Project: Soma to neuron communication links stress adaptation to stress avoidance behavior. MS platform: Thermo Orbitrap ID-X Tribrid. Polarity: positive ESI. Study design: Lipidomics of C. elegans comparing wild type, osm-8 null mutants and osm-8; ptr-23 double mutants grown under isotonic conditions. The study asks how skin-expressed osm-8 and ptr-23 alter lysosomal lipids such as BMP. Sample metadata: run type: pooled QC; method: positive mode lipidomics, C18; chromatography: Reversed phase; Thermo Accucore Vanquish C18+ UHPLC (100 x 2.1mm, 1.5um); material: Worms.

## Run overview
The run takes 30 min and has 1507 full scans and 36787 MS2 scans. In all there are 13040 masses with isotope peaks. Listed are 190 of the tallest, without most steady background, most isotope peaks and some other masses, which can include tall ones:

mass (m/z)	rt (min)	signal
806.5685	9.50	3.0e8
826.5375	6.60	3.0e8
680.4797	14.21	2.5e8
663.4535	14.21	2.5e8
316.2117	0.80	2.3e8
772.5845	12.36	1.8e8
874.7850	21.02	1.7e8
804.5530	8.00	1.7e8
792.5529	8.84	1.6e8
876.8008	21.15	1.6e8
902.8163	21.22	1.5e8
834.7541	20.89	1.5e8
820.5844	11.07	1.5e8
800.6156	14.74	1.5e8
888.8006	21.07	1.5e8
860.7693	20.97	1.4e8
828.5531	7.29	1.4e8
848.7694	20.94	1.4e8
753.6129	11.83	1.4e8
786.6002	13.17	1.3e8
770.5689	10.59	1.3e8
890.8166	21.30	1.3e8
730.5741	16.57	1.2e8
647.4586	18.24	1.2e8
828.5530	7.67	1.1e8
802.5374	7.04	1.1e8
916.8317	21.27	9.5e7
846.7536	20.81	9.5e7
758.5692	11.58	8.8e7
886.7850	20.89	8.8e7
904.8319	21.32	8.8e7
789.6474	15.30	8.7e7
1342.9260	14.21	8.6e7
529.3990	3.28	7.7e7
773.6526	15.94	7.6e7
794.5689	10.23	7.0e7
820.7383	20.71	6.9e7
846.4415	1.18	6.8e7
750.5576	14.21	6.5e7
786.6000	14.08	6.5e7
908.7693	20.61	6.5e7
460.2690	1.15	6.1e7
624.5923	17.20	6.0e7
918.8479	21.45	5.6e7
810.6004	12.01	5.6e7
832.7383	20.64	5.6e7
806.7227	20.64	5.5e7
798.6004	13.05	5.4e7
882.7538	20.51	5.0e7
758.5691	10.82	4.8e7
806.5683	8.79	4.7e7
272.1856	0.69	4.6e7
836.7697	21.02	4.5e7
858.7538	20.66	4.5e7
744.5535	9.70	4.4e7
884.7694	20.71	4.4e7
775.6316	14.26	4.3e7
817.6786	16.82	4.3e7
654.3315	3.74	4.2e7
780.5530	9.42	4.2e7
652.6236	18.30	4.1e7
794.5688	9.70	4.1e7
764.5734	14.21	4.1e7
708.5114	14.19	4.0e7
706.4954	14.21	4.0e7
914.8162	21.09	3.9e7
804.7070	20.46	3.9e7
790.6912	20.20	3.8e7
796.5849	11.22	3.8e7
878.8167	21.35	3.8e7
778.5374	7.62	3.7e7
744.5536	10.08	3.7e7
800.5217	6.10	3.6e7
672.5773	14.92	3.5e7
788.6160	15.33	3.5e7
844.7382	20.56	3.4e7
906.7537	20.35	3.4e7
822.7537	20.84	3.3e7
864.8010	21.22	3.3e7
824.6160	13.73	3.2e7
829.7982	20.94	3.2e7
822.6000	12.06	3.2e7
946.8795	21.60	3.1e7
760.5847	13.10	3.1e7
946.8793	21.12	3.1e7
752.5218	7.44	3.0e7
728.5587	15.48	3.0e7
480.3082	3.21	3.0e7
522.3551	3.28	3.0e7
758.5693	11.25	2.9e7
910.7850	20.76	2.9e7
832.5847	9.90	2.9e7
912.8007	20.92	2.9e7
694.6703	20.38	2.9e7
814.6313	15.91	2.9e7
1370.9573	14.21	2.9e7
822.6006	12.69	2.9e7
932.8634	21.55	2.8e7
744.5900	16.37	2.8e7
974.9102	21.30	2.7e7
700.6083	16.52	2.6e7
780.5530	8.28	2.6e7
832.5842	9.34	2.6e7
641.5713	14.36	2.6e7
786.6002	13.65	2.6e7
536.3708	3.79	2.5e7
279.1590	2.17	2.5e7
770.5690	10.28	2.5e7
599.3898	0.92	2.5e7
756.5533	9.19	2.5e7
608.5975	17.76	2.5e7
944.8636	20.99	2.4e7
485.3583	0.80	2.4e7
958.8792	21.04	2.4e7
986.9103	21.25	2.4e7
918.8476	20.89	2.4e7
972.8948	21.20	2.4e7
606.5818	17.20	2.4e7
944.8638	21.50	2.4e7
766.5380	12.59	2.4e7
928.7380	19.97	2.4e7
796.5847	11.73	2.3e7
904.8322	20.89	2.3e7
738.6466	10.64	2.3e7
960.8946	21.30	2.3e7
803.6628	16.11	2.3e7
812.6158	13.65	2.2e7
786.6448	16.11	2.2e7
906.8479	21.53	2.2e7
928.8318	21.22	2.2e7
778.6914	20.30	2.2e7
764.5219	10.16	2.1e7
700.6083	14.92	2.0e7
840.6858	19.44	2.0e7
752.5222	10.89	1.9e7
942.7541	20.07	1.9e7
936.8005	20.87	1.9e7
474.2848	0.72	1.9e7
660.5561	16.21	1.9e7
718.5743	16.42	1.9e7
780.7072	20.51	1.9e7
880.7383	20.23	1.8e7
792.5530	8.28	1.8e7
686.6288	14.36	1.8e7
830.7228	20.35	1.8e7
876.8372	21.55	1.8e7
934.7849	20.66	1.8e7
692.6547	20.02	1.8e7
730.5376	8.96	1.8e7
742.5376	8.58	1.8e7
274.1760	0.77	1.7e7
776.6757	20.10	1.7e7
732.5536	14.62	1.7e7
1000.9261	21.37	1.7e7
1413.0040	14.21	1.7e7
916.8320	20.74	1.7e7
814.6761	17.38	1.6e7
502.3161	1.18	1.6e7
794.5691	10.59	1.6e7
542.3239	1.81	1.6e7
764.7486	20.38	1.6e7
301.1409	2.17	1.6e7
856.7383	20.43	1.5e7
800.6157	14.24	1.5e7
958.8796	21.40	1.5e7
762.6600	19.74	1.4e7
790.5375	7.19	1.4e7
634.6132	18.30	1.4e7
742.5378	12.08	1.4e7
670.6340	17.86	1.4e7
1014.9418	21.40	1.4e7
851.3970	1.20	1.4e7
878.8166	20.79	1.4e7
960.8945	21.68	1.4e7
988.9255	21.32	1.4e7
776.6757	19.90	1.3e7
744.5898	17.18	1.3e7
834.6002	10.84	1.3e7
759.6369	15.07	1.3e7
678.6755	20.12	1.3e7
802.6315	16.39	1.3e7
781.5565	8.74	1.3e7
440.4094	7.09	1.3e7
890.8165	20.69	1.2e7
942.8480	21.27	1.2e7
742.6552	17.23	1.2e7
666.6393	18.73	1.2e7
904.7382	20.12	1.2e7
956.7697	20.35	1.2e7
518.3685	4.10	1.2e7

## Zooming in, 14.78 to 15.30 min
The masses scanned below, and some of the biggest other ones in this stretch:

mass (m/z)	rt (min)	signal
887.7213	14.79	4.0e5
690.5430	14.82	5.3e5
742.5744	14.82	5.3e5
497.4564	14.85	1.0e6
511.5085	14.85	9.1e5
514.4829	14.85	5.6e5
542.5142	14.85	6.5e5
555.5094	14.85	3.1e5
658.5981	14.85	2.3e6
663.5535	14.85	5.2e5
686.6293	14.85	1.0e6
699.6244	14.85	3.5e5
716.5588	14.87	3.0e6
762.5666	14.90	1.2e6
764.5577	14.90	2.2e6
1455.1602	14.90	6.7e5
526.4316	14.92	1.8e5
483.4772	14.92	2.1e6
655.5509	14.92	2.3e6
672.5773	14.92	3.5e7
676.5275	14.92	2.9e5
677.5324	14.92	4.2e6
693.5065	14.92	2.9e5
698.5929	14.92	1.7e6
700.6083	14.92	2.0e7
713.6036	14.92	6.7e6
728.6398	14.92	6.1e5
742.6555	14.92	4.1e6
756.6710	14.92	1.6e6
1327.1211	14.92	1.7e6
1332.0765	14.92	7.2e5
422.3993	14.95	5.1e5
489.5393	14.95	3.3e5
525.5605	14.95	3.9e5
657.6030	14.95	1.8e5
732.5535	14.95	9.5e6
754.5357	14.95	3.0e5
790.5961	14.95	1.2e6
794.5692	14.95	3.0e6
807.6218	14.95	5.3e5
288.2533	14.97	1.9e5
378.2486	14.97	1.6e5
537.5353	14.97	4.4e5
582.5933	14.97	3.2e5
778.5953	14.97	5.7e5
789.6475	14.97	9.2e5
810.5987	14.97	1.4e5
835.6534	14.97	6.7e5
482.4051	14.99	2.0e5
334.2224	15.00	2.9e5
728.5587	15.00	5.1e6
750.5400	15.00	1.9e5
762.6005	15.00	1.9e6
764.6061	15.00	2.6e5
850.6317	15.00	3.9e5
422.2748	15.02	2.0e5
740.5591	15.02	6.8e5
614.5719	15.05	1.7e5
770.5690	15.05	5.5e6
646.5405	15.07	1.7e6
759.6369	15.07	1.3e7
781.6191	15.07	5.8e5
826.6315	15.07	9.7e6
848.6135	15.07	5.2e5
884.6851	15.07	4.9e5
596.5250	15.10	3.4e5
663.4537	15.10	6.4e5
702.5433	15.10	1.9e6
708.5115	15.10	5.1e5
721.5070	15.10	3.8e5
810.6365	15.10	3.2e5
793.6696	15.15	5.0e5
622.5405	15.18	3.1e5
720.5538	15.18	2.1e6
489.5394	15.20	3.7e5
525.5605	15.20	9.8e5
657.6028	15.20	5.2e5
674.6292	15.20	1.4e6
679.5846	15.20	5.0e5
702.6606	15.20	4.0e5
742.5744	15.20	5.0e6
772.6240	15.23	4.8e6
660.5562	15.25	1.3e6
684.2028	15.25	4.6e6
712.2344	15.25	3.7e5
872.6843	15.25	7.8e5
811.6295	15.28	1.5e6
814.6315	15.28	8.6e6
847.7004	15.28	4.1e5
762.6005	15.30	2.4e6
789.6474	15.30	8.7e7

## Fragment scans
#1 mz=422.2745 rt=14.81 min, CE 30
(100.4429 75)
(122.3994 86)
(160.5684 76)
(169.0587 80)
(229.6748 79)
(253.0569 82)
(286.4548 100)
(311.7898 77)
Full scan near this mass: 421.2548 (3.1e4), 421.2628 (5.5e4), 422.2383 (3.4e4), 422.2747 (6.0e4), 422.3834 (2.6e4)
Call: Ion formula probably C20H40NO8+. This ion alone may not settle the call. Some main peaks are unassigned, so the spectrum may be mixed. The spectrum may be mixed.

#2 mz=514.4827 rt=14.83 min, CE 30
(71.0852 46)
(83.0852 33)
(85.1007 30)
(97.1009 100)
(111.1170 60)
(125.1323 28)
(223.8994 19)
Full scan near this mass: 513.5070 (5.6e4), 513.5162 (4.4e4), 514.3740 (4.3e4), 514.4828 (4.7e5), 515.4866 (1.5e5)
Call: The ion is C31H64NO4+.
Peak formulas, by exact mass:
  m/z 71.0852 C5H11+
  m/z 83.0852 C6H11+
  m/z 85.1007 C6H13+
  m/z 97.1009 C7H13+
  m/z 111.1170 C8H15+
  m/z 125.1323 C9H17+

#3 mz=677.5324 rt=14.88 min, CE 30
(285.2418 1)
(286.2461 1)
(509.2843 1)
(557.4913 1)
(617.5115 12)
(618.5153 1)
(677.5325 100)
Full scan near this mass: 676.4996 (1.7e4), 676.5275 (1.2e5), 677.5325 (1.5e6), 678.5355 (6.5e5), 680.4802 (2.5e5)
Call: Likely formula C39H74O7 ([M+Na]+, ion C39H74NaO7+).
Peak formulas, by exact mass:
  m/z 285.2418 C17H33O3+
  m/z 557.4913 C37H65O3+
  m/z 617.5115 C37H70NaO5+ (loss of C2H4O2)
  m/z 677.5325 precursor

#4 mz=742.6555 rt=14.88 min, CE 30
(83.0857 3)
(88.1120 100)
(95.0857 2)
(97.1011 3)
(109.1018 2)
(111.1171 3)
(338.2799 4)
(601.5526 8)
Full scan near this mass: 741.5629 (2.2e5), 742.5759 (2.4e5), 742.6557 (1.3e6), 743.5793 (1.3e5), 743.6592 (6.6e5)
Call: Formula only (level 4): ion C44H88NO7+; adduct uncertain.
Peak formulas, by exact mass:
  m/z 88.1120 C5H14N+

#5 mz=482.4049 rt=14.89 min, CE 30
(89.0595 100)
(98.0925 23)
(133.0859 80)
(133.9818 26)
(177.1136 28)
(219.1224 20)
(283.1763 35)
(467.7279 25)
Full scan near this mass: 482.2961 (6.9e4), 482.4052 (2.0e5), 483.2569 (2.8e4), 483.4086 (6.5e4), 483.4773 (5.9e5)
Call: The ion is C25H56NO7+. Class: Organooxygen compounds.
Peak formulas, by exact mass:
  m/z 219.1224 C10H19O5+

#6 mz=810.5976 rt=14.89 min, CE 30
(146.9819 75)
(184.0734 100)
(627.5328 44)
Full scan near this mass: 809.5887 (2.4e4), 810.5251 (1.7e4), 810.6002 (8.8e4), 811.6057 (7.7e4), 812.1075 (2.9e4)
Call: The ion is C44H86NNaO8P+. A better scan would help confirm this.
Peak formulas, by exact mass:
  m/z 146.9819 C2H5NaO4P+

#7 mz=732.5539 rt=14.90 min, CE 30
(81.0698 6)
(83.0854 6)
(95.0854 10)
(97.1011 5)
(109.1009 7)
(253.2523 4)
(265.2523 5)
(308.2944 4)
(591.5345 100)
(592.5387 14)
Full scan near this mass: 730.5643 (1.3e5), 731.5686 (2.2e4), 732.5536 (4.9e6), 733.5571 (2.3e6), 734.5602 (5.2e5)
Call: PE 35:1, C40H78NO8P, [M+H]+; phosphatidylethanolamine by its class-specific fragments.
Peak formulas, by exact mass:
  m/z 81.0698 C6H9+
  m/z 83.0854 C6H11+
  m/z 95.0854 C7H11+
  m/z 97.1011 C7H13+
  m/z 109.1009 C8H13+
  m/z 253.2523 C17H33O+
  m/z 265.2523 C18H33O+
  m/z 591.5345 C38H71O4+ (loss of C2H8NO4P)

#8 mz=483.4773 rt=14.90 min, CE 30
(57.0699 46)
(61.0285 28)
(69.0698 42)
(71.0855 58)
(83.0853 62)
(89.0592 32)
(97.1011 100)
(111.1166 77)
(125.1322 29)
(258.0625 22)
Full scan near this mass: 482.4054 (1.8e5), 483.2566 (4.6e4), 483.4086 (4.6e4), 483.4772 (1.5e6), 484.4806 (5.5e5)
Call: Ion formula probably C31H63O3+. Class: Fatty Acyls.
Peak formulas, by exact mass:
  m/z 57.0699 C4H9+
  m/z 61.0285 C2H5O2+
  m/z 69.0698 C5H9+
  m/z 71.0855 C5H11+
  m/z 83.0853 C6H11+
  m/z 97.1011 C7H13+
  m/z 111.1166 C8H15+
  m/z 125.1322 C9H17+

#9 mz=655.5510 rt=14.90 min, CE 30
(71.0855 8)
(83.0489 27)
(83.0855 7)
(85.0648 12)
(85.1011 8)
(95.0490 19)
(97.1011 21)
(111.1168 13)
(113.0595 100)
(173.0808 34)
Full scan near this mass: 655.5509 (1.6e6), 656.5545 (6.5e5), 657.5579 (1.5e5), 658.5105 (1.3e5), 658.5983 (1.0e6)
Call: Appears at about the same time as scan 3, and together they fit one molecule, C39H74O7, as [M+Na]+ there and [M+H]+ here. The ion is then C39H75O7+.
Peak formulas, by exact mass:
  m/z 71.0855 C5H11+
  m/z 83.0489 C5H7O+
  m/z 83.0855 C6H11+
  m/z 85.0648 C5H9O+
  m/z 85.1011 C6H13+
  m/z 95.0490 C6H7O+
  m/z 97.1011 C7H13+
  m/z 111.1168 C8H15+
  m/z 113.0595 C6H9O2+
  m/z 173.0808 C8H13O4+

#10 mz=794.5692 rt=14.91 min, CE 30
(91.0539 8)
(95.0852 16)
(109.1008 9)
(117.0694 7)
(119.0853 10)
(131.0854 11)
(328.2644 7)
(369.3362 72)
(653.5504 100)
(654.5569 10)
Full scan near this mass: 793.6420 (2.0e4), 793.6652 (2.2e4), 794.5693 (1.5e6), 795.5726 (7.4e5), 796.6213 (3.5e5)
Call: phosphatidylethanolamine; PE 40:5; C45H80NO8P; [M+H]+.
Peak formulas, by exact mass:
  m/z 91.0539 C7H7+
  m/z 95.0852 C7H11+
  m/z 109.1008 C8H13+
  m/z 117.0694 C9H9+
  m/z 119.0853 C9H11+
  m/z 131.0854 C10H11+
  m/z 369.3362 C23H45O3+
  m/z 653.5504 C43H73O4+ (loss of C2H8NO4P)
  m/z 654.5569 C39H77NO4P+ (loss of C6H4O4)

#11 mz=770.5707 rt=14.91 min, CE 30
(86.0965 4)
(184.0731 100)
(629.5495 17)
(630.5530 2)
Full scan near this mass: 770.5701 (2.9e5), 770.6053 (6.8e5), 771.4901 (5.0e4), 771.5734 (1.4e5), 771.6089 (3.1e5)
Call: The ion is C43H81NO8P+. Class: Glycerophospholipids.
Peak formulas, by exact mass:
  m/z 184.0731 C5H15NO4P+
  m/z 629.5495 C41H73O4+ (loss of C2H8NO4P)

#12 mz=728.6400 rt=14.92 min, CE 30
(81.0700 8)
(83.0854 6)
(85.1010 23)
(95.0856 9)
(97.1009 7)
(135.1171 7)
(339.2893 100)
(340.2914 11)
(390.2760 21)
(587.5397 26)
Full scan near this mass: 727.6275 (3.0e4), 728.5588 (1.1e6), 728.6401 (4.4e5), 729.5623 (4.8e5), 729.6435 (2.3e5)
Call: Low-mass fragments fit 97.1009 C7H13+, 95.0856 C7H11+, 85.1010 C6H13+, 83.0854 C6H11+, 81.0700 C6H9+. The spectrum may be mixed.

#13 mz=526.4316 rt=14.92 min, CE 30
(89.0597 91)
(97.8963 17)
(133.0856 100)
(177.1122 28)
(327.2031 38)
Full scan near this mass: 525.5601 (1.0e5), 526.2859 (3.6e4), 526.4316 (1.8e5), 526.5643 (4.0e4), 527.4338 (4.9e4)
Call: Likely formula C27H56O8 ([M+NH4]+, ion C27H60NO8+).
Candidates for C27H56O8 [M+NH4]+, with the chance of each:
  CCCCCCCCCCCCCOCCOCCOCCOCCOCCOCCOCCO: 19%
  CCCCCCCCCCCC(C)OCCOCCOCCOCCOCCOCCOCCO (in silico): 10%
  none of these: 71%

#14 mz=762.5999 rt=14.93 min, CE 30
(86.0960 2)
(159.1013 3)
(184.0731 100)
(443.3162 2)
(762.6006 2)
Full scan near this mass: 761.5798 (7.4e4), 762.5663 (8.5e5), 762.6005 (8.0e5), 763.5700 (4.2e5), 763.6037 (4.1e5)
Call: Lipid PC 34:0 (C42H84NO8P, [M+H]+); chains and positions are not fixed.
Peak formulas, by exact mass:
  m/z 184.0731 C5H15NO4P+
  m/z 762.6006 precursor

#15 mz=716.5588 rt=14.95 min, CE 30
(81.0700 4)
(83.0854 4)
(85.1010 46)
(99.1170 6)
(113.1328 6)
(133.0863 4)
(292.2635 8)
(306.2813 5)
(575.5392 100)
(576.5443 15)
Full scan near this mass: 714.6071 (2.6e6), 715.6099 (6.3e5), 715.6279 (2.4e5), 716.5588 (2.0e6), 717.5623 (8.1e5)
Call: The ion is C40H79NO7P+. Class: Glycerophospholipids.
Peak formulas, by exact mass:
  m/z 83.0854 C6H11+
  m/z 85.1010 C6H13+
  m/z 99.1170 C7H15+
  m/z 113.1328 C8H17+
  m/z 292.2635 C19H34NO+
  m/z 575.5392 C38H71O3+ (loss of C2H8NO4P)

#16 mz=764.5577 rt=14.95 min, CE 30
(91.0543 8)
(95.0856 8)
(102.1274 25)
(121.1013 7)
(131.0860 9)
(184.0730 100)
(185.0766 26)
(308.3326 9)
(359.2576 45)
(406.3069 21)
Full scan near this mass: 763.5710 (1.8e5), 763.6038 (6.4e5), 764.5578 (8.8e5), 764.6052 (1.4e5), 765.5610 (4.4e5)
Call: [M+H]+ of PC O-36:6, C44H78NO7P (rule-based lipid annotation). Sum composition; the individual chains are not resolved.
Peak formulas, by exact mass:
  m/z 91.0543 C7H7+
  m/z 95.0856 C7H11+
  m/z 102.1274 C6H16N+
  m/z 121.1013 C9H13+
  m/z 131.0860 C10H11+
  m/z 184.0730 C5H15NO4P+
  m/z 359.2576 C23H35O3+
  m/z 406.3069 C21H45NO4P+

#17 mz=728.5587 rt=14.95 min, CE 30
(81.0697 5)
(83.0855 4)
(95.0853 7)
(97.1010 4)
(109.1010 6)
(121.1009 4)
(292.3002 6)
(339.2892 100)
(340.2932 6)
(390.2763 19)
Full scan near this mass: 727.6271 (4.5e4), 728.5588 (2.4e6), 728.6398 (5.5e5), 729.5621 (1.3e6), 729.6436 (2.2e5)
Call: Likely formula C41H78NO7P ([M+H]+, ion C41H79NO7P+). Class: Glycerophospholipids.
Peak formulas, by exact mass:
  m/z 81.0697 C6H9+
  m/z 83.0855 C6H11+
  m/z 95.0853 C7H11+
  m/z 97.1010 C7H13+
  m/z 109.1010 C8H13+
  m/z 121.1009 C9H13+
  m/z 292.3002 C20H38N+
  m/z 339.2892 C21H39O3+
  m/z 390.2763 C20H41NO4P+

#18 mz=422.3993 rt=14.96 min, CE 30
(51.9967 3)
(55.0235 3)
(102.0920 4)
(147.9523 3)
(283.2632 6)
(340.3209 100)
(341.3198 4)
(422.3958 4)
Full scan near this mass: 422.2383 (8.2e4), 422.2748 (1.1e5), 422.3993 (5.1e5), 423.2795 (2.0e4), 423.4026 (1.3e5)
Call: The ion is C27H52NO2+.
Peak formulas, by exact mass:
  m/z 283.2632 C18H35O2+ (loss of C9H17N)
  m/z 340.3209 C21H42NO2+ (loss of C6H10)
  m/z 422.3958 precursor

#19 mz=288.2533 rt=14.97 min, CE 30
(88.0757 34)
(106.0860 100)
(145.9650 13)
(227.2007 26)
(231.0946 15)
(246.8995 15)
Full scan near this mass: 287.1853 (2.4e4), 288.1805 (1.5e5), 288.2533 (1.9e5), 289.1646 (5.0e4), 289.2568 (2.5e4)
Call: Lauryl diethanolamide, CCCCCCCCCCCC(=O)N(CCO)CCO or a close isomer (C16H33NO3, [M+H]+). Class: Fatty Acyls.
Peak formulas, by exact mass:
  m/z 88.0757 C4H10NO+
  m/z 106.0860 C4H12NO2+ (loss of C12H22O)
  m/z 227.2007 C14H27O2+ (loss of C2H7NO)
Candidates for C16H33NO3 [M+H]+, with the chance of each:
  Lauryl diethanolamide, CCCCCCCCCCCC(=O)N(CCO)CCO: 16%
  none of these: 84%

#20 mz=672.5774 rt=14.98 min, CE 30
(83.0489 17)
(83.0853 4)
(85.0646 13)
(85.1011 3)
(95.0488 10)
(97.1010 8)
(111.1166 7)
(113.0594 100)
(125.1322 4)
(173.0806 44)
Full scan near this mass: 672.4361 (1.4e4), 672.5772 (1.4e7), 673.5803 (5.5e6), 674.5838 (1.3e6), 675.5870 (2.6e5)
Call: Comes out with scan 3, and the two masses fit one molecule, C39H74O7, as [M+Na]+ there and [M+NH4]+ here. That would make the ion C39H78NO7+.
Peak formulas, by exact mass:
  m/z 83.0489 C5H7O+
  m/z 83.0853 C6H11+
  m/z 85.0646 C5H9O+
  m/z 95.0488 C6H7O+
  m/z 97.1010 C7H13+
  m/z 111.1166 C8H15+
  m/z 113.0594 C6H9O2+
  m/z 173.0806 C8H13O4+

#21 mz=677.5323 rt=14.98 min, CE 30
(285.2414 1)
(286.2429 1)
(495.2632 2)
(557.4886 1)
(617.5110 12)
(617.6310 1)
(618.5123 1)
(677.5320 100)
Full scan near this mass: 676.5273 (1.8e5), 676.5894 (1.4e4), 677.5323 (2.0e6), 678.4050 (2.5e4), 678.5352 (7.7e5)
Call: Likely formula C39H74O7 ([M+Na]+, ion C39H74NaO7+).
Peak formulas, by exact mass:
  m/z 285.2414 C17H33O3+
  m/z 557.4886 C35H66NaO3+ (loss of C4H8O4)
  m/z 617.5110 C37H70NaO5+ (loss of C2H4O2)
  m/z 677.5320 precursor

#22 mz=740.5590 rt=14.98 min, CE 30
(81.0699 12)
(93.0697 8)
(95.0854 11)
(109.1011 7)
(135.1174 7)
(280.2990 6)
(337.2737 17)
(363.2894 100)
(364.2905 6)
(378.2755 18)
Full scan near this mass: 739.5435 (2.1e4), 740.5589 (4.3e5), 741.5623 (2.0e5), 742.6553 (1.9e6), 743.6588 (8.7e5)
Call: The ion is C42H79NO7P+. Class: Glycerophospholipids.
Peak formulas, by exact mass:
  m/z 81.0699 C6H9+
  m/z 93.0697 C7H9+
  m/z 95.0854 C7H11+
  m/z 109.1011 C8H13+
  m/z 135.1174 C10H15+
  m/z 280.2990 C19H38N+
  m/z 337.2737 C21H37O3+
  m/z 363.2894 C23H39O3+
  m/z 378.2755 C19H41NO4P+

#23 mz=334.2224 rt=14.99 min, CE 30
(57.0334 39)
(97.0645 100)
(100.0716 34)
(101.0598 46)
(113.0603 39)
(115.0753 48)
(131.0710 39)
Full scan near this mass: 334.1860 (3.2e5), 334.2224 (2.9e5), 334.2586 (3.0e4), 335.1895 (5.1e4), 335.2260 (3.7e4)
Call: The ion is C16H32NO6+.
Peak formulas, by exact mass:
  m/z 57.0334 C3H5O+
  m/z 97.0645 C6H9O+
  m/z 101.0598 C5H9O2+
  m/z 113.0603 C6H9O2+
  m/z 115.0753 C6H11O2+
  m/z 131.0710 C6H11O3+

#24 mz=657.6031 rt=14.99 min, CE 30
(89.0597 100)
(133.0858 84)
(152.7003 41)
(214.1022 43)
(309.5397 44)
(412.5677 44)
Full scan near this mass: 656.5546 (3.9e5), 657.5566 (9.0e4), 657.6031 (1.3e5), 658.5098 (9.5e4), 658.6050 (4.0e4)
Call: Ion formula probably C40H81O6+.

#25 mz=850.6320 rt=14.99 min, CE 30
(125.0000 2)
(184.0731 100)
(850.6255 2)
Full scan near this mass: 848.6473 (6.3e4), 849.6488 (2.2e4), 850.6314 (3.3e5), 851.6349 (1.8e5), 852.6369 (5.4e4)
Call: Likely formula C49H88NO8P ([M+H]+, ion C49H89NO8P+). Class: Glycerophospholipids.
Peak formulas, by exact mass:
  m/z 184.0731 C5H15NO4P+
  m/z 850.6255 precursor

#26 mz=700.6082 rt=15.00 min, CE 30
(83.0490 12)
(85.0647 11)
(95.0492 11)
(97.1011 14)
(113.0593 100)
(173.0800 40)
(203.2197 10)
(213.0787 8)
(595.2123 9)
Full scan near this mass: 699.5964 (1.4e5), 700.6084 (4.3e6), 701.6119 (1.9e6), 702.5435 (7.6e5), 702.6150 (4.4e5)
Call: The ion is C41H82NO7+.
Peak formulas, by exact mass:
  m/z 83.0490 C5H7O+
  m/z 85.0647 C5H9O+
  m/z 95.0492 C6H7O+
  m/z 97.1011 C7H13+
  m/z 113.0593 C6H9O2+
  m/z 173.0800 C8H13O4+

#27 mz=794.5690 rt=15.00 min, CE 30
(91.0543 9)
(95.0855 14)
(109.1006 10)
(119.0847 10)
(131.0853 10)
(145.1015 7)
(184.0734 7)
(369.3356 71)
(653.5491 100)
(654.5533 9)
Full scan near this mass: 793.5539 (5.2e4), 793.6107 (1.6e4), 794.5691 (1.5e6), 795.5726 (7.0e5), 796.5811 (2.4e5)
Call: The ion is C45H81NO8P+. Class: Glycerophospholipids.
Peak formulas, by exact mass:
  m/z 91.0543 C7H7+
  m/z 95.0855 C7H11+
  m/z 109.1006 C8H13+
  m/z 119.0847 C9H11+
  m/z 131.0853 C10H11+
  m/z 145.1015 C11H13+
  m/z 184.0734 C5H15NO4P+
  m/z 369.3356 C23H45O3+
  m/z 653.5491 C43H73O4+ (loss of C2H8NO4P)

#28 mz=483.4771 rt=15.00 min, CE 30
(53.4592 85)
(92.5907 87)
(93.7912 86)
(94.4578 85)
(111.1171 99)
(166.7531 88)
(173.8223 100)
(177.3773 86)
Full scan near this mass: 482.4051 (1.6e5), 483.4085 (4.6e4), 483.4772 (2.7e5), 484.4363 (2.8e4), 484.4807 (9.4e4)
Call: Ion formula probably C31H63O3+. A better scan would help confirm this. Some main peaks are unassigned, so the spectrum may be mixed.

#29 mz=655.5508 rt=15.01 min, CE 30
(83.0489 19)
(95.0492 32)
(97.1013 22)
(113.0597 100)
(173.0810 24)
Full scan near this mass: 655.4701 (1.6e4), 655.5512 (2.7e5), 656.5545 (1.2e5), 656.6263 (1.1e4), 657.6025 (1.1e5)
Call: Appears at about the same time as scan 3, and together they fit one molecule, C39H74O7, as [M+Na]+ there and [M+H]+ here. The ion is then C39H75O7+.
Peak formulas, by exact mass:
  m/z 83.0489 C5H7O+
  m/z 95.0492 C6H7O+
  m/z 97.1013 C7H13+
  m/z 113.0597 C6H9O2+
  m/z 173.0810 C8H13O4+

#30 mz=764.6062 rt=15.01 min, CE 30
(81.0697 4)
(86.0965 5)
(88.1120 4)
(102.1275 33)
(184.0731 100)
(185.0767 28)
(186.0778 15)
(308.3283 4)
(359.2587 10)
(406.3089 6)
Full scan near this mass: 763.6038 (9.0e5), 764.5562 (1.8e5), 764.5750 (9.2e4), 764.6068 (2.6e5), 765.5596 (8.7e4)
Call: Low-mass fragments fit 102.1275 C6H16N+, 86.0965 C5H12N+. The spectrum may be mixed.

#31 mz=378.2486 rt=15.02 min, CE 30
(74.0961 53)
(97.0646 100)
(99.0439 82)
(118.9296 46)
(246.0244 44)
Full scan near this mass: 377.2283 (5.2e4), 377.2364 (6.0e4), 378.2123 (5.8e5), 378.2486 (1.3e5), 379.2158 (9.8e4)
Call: The ion is C18H36NO7+.
Peak formulas, by exact mass:
  m/z 74.0961 C4H12N+
  m/z 97.0646 C6H9O+
  m/z 99.0439 C5H7O2+

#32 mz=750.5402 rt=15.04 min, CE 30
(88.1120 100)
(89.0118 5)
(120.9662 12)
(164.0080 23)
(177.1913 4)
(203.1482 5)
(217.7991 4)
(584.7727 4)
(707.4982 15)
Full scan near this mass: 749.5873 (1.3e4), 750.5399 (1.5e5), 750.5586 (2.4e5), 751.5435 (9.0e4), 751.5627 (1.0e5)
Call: Appears at about the same time as scan 17, and the two masses fit one molecule, C41H78NO7P, as [M+H]+ there and [M+Na]+ here. Probably PE O-36:3, C41H78NO7P, as [M+Na]+. The spectrum may be mixed.
Peak formulas, by exact mass:
  m/z 88.1120 C5H14N+
  m/z 164.0080 C2H8NNaO4P+
  m/z 707.4982 C39H73NaO7P+ (loss of C2H5N)

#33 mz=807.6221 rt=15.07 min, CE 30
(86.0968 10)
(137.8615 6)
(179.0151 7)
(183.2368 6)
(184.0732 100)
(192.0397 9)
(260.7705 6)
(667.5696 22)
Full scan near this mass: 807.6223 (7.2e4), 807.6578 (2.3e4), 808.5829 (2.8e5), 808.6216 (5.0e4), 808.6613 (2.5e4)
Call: Probably PS O-37:1, C43H84NO9P, as [M+NH4]+. A better scan would help confirm this.
Peak formulas, by exact mass:
  m/z 86.0968 C5H12N+
  m/z 184.0732 C5H15NO4P+

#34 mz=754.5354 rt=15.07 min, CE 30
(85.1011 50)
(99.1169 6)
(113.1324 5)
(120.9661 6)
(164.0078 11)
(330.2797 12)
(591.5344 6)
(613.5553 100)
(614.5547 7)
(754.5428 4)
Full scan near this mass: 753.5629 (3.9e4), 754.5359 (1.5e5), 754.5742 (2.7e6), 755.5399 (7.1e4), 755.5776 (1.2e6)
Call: Lipid PE 35:1 (C40H78NO8P, [M+Na]+); chains and positions are not fixed. This ion alone may not settle the call.
Peak formulas, by exact mass:
  m/z 85.1011 C6H13+
  m/z 99.1169 C7H15+
  m/z 113.1324 C8H17+
  m/z 164.0078 C2H8NNaO4P+
  m/z 591.5344 C38H71O4+ (loss of C2H7NNaO4P)
  m/z 754.5428 precursor

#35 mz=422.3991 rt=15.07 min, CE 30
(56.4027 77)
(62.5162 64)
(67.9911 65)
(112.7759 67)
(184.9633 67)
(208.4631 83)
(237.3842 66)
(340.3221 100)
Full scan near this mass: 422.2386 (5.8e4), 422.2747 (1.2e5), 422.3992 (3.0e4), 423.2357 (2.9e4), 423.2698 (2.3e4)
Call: The ion is C27H52NO2+. A better scan would help confirm this. Some main peaks are unassigned, so the spectrum may be mixed. The spectrum may be mixed.

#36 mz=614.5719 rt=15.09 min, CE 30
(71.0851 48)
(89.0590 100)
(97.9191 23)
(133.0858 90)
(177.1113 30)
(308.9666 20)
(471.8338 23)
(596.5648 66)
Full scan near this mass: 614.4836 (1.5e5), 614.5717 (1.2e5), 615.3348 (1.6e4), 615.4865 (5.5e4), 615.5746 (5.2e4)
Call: The ion is C37H76NO5+. Class: Sphingolipids.
Peak formulas, by exact mass:
  m/z 71.0851 C5H11+

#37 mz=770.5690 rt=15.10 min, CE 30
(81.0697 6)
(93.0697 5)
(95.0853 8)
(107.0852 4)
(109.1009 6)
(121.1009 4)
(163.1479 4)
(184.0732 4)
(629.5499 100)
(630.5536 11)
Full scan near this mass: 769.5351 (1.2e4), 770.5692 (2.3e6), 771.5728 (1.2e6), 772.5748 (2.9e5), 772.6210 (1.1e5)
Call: phosphatidylethanolamine; PE 38:3; C43H80NO8P; [M+H]+.
Peak formulas, by exact mass:
  m/z 81.0697 C6H9+
  m/z 93.0697 C7H9+
  m/z 95.0853 C7H11+
  m/z 107.0852 C8H11+
  m/z 109.1009 C8H13+
  m/z 121.1009 C9H13+
  m/z 163.1479 C12H19+
  m/z 629.5499 C41H73O4+ (loss of C2H8NO4P)

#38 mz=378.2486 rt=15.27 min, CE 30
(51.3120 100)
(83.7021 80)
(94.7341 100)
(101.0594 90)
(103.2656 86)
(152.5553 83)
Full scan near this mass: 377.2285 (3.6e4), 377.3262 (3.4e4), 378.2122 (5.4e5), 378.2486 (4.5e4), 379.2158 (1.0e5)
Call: The ion is C18H36NO7+. A better scan would help confirm this. Some main peaks are unassigned, so the spectrum may be mixed. The spectrum may be mixed.

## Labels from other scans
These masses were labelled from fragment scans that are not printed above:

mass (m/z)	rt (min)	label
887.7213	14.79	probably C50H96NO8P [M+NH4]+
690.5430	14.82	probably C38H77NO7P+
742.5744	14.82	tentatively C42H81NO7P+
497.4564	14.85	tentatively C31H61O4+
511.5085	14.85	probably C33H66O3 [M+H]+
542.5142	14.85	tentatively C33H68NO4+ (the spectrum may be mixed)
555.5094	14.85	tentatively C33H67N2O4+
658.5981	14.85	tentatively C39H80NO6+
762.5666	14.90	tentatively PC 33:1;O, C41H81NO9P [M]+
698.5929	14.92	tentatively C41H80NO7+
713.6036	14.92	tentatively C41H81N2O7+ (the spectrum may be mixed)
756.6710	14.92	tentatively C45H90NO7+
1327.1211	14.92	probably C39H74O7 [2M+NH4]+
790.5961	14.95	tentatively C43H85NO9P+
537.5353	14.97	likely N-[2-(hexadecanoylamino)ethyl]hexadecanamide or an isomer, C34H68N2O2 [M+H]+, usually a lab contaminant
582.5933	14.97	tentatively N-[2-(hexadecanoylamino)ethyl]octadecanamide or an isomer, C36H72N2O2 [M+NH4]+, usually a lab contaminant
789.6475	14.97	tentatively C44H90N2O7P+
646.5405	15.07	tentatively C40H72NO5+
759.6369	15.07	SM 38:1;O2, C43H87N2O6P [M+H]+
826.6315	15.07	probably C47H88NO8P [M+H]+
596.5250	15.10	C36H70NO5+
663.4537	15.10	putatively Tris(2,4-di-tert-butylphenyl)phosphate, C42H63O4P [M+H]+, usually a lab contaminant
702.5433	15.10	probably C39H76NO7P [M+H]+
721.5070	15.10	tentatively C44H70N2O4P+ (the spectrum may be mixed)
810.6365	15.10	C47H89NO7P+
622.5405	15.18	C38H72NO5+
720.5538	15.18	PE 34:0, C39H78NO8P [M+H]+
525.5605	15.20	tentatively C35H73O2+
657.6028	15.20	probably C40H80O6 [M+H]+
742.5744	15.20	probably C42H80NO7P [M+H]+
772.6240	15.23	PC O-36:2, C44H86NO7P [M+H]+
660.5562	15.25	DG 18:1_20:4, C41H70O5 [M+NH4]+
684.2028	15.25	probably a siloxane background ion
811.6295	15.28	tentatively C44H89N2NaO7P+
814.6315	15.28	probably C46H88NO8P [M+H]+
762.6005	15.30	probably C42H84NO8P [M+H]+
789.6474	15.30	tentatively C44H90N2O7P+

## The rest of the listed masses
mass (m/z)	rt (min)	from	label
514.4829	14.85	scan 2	C31H64NO4+
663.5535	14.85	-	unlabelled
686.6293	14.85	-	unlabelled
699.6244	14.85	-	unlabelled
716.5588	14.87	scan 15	C40H79NO7P+
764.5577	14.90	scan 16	PC O-36:6, C44H78NO7P [M+H]+
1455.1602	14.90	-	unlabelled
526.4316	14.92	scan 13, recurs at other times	probably C27H56O8 [M+NH4]+ (perhaps background, or a peak's tail)
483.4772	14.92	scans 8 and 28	tentatively C31H63O3+
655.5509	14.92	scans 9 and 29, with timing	probably [M+H]+ of the molecule that gives 677.5324 (C39H74O7)
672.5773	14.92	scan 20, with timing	probably [M+NH4]+ of the molecule that gives 677.5324 (C39H74O7)
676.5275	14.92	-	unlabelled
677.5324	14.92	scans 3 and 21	probably C39H74O7 [M+Na]+
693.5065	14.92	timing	probably [M+K]+ of the molecule that gives 677.5324 (C39H74O7)
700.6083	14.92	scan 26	C41H82NO7+
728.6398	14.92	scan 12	unlabelled
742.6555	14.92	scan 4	C44H88NO7+
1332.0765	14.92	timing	probably [2M+Na]+ of the molecule that gives 677.5324 (C39H74O7)
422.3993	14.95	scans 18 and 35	C27H52NO2+
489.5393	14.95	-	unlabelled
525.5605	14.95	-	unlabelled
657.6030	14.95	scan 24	tentatively C40H81O6+
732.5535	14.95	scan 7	PE 35:1, C40H78NO8P [M+H]+
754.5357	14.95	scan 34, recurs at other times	likely PE 35:1, C40H78NO8P [M+Na]+ (perhaps background, or a peak's tail)
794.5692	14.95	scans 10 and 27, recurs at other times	PE 40:5, C45H80NO8P [M+H]+ (perhaps background, or a peak's tail)
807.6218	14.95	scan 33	likely PS O-37:1, C43H84NO9P [M+NH4]+
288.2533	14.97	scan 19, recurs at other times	Lauryl diethanolamide or an isomer, C16H33NO3 [M+H]+, usually a lab contaminant (perhaps background, or a peak's tail)
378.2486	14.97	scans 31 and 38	C18H36NO7+
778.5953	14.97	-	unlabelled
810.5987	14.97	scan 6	probably C44H86NNaO8P+
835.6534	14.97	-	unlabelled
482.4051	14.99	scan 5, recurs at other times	C25H56NO7+ (perhaps background, or a peak's tail)
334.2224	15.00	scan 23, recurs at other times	C16H32NO6+ (perhaps background, or a peak's tail)
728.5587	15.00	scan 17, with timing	probably [M+H]+ of the molecule that gives 750.5400 (likely PE O-36:3)
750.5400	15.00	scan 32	likely PE O-36:3, C41H78NO7P [M+Na]+ (the spectrum may be mixed)
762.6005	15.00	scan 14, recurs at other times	PC 34:0, C42H84NO8P [M+H]+ (perhaps background, or a peak's tail)
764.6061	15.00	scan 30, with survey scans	probably an isotope peak of 762.6005
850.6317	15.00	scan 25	probably C49H88NO8P [M+H]+
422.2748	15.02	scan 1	tentatively C20H40NO8+ (the spectrum may be mixed)
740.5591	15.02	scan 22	C42H79NO7P+
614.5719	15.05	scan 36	C37H76NO5+
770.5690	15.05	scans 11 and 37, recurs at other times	PE 38:3, C43H80NO8P [M+H]+ (perhaps background, or a peak's tail)
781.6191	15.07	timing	probably [M+Na]+ of the molecule that gives 759.6369 (SM 38:1;O2)
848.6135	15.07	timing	probably [M+Na]+ of the molecule that gives 826.6315 (C47H88NO8P)
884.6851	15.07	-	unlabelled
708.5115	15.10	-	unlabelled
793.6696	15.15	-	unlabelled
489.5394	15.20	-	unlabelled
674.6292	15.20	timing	probably [M+NH4]+ of the molecule that gives 657.6028 (C40H80O6)
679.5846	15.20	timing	probably [M+Na]+ of the molecule that gives 657.6028 (C40H80O6)
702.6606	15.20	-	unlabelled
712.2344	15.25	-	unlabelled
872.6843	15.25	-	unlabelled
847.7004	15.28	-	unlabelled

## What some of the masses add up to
- At 14.92 min, 5 masses probably come from one molecule, C39H74O7: 677.5324 [M+Na]+, 655.5509 [M+H]+, 672.5773 [M+NH4]+, 693.5065 [M+K]+ and 1332.0765 [2M+Na]+.
- At 15.00 min, 2 masses probably come from one molecule, likely PE O-36:3 (C41H78NO7P): 750.5400 [M+Na]+ and 728.5587 [M+H]+.
- At 15.07 min, 2 masses probably come from one molecule, SM 38:1;O2 (C43H87N2O6P): 759.6369 [M+H]+ and 781.6191 [M+Na]+.
- At 15.07 min, 2 masses probably come from one molecule, C47H88NO8P: 826.6315 [M+H]+ and 848.6135 [M+Na]+.
- At 15.20 min, 3 masses probably come from one molecule, C40H80O6: 657.6028 [M+H]+, 679.5846 [M+Na]+ and 674.6292 [M+NH4]+.